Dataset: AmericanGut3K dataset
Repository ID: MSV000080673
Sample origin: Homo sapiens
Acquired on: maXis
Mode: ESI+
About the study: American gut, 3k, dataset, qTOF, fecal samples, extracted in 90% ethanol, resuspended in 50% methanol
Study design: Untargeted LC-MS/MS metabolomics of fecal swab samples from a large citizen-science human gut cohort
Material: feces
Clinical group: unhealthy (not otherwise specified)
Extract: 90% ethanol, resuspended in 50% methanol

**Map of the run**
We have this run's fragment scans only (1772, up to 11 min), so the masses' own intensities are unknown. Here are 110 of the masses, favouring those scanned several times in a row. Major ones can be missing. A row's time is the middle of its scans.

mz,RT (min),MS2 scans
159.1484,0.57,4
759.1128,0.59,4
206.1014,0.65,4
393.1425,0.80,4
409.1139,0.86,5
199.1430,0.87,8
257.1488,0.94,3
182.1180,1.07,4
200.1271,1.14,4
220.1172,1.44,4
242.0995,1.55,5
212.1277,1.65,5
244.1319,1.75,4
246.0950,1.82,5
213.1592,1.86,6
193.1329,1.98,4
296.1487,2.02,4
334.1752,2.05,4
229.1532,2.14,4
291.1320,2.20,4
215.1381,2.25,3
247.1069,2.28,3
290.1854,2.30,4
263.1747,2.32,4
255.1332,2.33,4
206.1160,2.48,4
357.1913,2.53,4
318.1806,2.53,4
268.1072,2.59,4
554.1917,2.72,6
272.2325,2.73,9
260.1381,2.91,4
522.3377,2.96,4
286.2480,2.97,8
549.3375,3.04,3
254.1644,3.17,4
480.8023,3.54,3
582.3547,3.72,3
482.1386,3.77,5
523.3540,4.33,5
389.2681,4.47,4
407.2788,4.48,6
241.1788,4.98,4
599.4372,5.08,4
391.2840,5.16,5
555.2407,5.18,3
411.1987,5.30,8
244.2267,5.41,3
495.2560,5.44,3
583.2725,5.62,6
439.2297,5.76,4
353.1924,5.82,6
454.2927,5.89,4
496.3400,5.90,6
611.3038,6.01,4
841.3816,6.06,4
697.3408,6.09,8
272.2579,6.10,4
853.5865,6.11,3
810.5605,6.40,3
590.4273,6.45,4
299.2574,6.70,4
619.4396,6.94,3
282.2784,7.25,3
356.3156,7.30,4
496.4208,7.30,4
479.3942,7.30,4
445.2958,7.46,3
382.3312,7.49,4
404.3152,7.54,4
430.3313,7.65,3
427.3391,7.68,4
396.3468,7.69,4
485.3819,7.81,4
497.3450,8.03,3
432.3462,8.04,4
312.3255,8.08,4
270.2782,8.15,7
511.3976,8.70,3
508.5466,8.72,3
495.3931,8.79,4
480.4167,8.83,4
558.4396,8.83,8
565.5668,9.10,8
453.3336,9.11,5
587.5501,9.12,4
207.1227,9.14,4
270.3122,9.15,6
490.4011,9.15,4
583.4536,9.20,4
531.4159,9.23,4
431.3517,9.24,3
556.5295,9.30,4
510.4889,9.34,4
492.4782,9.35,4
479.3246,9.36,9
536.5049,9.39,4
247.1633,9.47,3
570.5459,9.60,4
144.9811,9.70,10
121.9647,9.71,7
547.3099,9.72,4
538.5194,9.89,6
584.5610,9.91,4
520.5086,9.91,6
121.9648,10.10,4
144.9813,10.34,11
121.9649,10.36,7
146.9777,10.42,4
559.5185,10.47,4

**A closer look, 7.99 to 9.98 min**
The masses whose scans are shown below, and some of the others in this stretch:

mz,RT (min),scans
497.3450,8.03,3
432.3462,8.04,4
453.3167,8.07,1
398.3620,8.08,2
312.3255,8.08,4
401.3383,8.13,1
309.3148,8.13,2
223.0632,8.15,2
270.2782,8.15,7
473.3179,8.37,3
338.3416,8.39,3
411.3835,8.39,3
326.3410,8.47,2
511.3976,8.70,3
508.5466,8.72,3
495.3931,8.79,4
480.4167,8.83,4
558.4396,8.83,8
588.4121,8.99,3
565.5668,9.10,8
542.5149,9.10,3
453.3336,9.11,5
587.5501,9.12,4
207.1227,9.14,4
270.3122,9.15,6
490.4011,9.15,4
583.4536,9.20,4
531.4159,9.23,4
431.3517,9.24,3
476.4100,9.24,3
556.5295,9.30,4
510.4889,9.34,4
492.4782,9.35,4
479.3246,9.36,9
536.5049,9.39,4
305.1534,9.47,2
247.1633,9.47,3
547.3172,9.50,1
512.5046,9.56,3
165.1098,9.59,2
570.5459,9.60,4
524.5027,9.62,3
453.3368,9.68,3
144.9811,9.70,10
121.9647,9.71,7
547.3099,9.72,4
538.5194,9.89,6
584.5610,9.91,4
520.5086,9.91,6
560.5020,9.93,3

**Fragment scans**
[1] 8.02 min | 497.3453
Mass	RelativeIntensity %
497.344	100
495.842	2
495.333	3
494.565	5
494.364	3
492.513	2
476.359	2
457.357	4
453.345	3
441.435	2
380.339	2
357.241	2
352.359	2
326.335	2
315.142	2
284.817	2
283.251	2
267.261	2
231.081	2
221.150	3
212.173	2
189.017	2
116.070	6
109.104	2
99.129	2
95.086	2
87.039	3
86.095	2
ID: Low-mass fragments fit 116.070 C5H10NO2+, 86.095 C5H12N+. Often a marker: 86.095 (leucine or isoleucine immonium); isomers are possible.

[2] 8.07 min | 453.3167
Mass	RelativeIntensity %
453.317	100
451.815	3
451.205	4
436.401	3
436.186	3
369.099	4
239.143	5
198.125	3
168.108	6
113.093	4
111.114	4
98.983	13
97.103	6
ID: Tentative composition C24H46NaO6+. A better scan would help confirm this.

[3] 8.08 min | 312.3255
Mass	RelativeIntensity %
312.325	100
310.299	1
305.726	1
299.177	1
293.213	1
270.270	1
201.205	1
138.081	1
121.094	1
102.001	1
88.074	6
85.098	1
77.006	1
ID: Composition C20H42NO+; not identified further. A better scan would help confirm this.

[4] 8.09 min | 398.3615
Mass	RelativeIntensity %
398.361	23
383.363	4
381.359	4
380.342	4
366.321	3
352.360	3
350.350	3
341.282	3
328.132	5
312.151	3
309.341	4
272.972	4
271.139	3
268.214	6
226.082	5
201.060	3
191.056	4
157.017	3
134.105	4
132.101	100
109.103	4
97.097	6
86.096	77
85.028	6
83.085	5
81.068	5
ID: Peaks explained: 132.101 C6H14NO2+, 86.096 C5H12N+, 85.028 C4H5O2+. [M+H]+ of C24H47NO3; probably 4-methyl-2-(octadecanoylamino)pentanoic acid, CCCCCCCCCCCCCCCCCC(=O)NC(CC(C)C)C(=O)O or a near isomer. Class: Carboxylic acids and derivatives.
Chance of each structure for C24H47NO3 [M+H]+: 4-methyl-2-(octadecanoylamino)pentanoic acid, CCCCCCCCCCCCCCCCCC(=O)NC(CC(C)C)C(=O)O 0.41; none of these 0.59

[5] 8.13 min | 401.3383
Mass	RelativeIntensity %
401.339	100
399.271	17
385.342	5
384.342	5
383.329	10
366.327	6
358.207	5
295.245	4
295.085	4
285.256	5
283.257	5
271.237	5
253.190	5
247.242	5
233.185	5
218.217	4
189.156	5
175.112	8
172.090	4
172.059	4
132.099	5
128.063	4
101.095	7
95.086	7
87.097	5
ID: Composition C27H45O2+; not identified further. A better scan would help confirm this.

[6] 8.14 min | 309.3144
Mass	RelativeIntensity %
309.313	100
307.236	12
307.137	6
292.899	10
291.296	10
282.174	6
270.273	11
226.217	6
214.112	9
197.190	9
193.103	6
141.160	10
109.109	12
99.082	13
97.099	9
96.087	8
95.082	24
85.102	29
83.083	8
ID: Tentative composition C21H41O+. A better scan would help confirm this.

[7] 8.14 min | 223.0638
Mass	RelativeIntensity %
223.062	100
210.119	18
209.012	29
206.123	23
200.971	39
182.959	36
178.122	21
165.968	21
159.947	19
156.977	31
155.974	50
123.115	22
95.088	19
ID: Tentative composition C9H19S3+. A better scan would help confirm this. Some main peaks are unassigned, so the spectrum may be mixed.

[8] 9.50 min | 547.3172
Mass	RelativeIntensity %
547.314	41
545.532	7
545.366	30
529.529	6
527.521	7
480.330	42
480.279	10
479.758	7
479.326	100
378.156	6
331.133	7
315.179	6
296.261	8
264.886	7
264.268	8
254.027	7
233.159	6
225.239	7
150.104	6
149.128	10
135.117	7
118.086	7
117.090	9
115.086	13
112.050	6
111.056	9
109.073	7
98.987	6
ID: Low-mass fragments fit 118.086 C5H12NO2+, 115.086 C5H11N2O+, 112.050 C4H6N3O+.

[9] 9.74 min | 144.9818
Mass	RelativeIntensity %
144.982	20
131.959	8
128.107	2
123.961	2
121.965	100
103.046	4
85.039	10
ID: Likely inorganic or metal-containing ion.

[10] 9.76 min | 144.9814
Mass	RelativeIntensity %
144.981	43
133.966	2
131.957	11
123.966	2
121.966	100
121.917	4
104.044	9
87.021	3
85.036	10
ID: Composition C2H7ClO3P+; not identified further. A better scan would help confirm this. Some main peaks are unassigned, so the spectrum may be mixed.

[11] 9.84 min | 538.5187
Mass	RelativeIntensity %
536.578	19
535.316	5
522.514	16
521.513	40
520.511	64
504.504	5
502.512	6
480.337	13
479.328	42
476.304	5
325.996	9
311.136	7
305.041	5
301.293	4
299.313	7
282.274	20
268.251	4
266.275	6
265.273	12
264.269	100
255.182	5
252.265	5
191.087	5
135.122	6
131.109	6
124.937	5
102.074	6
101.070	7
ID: Composition C34H68NO3+; not identified further.

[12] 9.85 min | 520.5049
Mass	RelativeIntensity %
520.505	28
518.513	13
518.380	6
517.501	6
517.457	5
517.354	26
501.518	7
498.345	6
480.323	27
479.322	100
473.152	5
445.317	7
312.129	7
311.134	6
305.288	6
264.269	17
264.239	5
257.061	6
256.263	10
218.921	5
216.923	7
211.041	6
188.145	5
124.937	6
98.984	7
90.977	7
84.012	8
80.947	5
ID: Composition C34H66NO2+; not identified further. A better scan would help confirm this. Some main peaks are unassigned, so the spectrum may be mixed.

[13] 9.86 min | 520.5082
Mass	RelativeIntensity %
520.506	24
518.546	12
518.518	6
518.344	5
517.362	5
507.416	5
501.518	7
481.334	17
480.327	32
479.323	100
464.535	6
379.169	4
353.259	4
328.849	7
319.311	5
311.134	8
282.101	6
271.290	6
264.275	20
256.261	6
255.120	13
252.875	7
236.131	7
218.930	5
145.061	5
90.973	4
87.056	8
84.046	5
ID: Composition C34H66NO2+; not identified further. A better scan would help confirm this. Some main peaks are unassigned, so the spectrum may be mixed.

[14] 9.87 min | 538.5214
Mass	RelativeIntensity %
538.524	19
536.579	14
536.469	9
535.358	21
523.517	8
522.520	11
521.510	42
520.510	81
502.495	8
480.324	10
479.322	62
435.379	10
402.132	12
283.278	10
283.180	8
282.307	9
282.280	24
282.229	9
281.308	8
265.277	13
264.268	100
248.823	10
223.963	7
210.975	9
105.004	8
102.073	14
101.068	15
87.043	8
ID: Mass differences fit H2O to 520.510. Composition C34H68NO3+; not identified further. A better scan would help confirm this.

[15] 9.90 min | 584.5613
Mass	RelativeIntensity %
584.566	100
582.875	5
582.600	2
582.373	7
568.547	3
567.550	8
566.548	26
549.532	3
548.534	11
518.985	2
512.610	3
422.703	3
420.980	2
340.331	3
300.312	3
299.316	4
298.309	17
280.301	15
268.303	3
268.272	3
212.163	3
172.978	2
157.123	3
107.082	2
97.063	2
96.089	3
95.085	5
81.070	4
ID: Mass differences fit H2O to 566.548. Low-mass fragments fit 95.085 C7H11+, 81.070 C6H9+.

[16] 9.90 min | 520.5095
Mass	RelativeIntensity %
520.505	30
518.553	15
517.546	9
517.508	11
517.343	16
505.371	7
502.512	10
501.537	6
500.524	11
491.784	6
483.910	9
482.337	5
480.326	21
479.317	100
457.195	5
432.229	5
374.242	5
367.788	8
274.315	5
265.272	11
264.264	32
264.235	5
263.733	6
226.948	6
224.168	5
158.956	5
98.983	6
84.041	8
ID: Composition C34H66NO2+; not identified further. A better scan would help confirm this. Some main peaks are unassigned, so the spectrum may be mixed.

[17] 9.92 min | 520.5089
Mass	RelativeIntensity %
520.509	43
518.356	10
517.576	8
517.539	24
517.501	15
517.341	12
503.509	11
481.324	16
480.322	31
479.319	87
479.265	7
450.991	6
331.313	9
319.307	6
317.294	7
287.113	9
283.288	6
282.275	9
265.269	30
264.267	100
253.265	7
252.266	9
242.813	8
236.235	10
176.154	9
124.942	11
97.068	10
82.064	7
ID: Assigned product ions: 264.267 C18H34N+, 236.235 C16H30N+. Composition C34H66NO2+; not identified further. Some main peaks are unassigned, so the spectrum may be mixed.

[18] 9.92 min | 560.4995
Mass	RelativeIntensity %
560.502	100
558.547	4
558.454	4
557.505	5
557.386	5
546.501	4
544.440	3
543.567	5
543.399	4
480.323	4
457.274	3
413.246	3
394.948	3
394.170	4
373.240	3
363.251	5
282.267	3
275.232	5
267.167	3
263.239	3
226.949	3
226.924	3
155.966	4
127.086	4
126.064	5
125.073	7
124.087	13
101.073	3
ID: Tentative composition C36H66NO3+. A better scan would help confirm this.

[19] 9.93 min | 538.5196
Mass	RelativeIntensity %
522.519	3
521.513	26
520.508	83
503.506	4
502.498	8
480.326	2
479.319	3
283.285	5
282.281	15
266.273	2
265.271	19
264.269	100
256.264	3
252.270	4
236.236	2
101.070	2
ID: Mass differences fit H2O to 520.508. Composition C34H68NO3+; not identified further. A better scan would help confirm this.

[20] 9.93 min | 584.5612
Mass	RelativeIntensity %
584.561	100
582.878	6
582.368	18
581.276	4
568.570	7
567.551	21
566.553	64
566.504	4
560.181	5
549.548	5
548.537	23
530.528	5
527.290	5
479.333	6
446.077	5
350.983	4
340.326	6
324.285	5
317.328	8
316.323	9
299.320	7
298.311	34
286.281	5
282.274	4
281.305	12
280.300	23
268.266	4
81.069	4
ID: Mass differences fit 2 H2O to 548.537. Low-mass fragments fit 81.069 C6H9+.

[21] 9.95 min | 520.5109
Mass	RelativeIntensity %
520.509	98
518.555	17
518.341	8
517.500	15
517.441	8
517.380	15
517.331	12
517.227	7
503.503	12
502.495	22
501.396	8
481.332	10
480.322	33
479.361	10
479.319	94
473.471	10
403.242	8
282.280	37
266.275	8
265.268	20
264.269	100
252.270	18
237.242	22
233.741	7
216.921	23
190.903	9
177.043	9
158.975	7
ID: Composition C34H66NO2+; not identified further. A better scan would help confirm this.

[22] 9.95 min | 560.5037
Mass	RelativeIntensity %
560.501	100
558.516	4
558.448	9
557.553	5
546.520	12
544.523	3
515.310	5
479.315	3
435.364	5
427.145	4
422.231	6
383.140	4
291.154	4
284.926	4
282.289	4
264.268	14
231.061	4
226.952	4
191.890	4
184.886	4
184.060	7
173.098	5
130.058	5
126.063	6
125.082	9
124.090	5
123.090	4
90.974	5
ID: Tentative composition C36H66NO3+.

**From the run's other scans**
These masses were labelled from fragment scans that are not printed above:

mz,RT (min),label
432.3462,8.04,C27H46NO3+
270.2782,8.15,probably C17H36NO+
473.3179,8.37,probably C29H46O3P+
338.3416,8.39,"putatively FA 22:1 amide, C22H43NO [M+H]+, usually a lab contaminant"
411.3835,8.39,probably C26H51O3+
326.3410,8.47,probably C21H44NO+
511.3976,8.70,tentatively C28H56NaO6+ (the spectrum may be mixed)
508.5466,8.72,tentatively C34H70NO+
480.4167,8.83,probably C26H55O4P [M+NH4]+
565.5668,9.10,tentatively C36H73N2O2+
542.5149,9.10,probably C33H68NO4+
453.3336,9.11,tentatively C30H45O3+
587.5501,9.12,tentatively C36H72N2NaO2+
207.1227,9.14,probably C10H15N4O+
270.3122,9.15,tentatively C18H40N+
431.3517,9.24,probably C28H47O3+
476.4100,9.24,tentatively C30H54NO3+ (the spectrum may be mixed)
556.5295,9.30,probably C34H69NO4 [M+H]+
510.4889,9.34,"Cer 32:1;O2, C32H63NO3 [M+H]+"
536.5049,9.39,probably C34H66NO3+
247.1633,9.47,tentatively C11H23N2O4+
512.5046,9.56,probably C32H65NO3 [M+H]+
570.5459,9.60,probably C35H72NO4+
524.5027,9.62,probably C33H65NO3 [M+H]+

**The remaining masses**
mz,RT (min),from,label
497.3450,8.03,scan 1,not assigned
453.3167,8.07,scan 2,tentatively C24H46NaO6+
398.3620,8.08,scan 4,"likely 4-methyl-2-(octadecanoylamino)pentanoic acid or an isomer, C24H47NO3 [M+H]+"
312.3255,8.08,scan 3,probably C20H42NO+
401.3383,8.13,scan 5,probably C27H45O2+
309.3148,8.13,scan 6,tentatively C21H41O+
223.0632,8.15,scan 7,tentatively C9H19S3+ (the spectrum may be mixed)
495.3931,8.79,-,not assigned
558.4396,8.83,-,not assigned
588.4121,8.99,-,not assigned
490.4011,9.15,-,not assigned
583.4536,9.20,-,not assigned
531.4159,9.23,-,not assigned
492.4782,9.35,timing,probably [M+H-H2O]+ of the molecule that gives 510.4889 (Cer 32:1;O2)
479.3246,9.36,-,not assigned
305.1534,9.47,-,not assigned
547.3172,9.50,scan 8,not assigned
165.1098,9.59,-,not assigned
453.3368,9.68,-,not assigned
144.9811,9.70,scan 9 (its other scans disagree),probably an inorganic or metal-containing ion
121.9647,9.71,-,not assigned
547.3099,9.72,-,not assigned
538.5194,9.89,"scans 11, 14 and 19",probably C34H68NO3+
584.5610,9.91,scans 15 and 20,not assigned
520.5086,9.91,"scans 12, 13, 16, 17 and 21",probably C34H66NO2+ (the spectrum may be mixed)
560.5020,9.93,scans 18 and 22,tentatively C36H66NO3+

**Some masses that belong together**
- At 9.34 min, 2 masses probably come from one molecule, Cer 32:1;O2 (C32H63NO3): 510.4889 [M+H]+ and 492.4782 [M+H-H2O]+.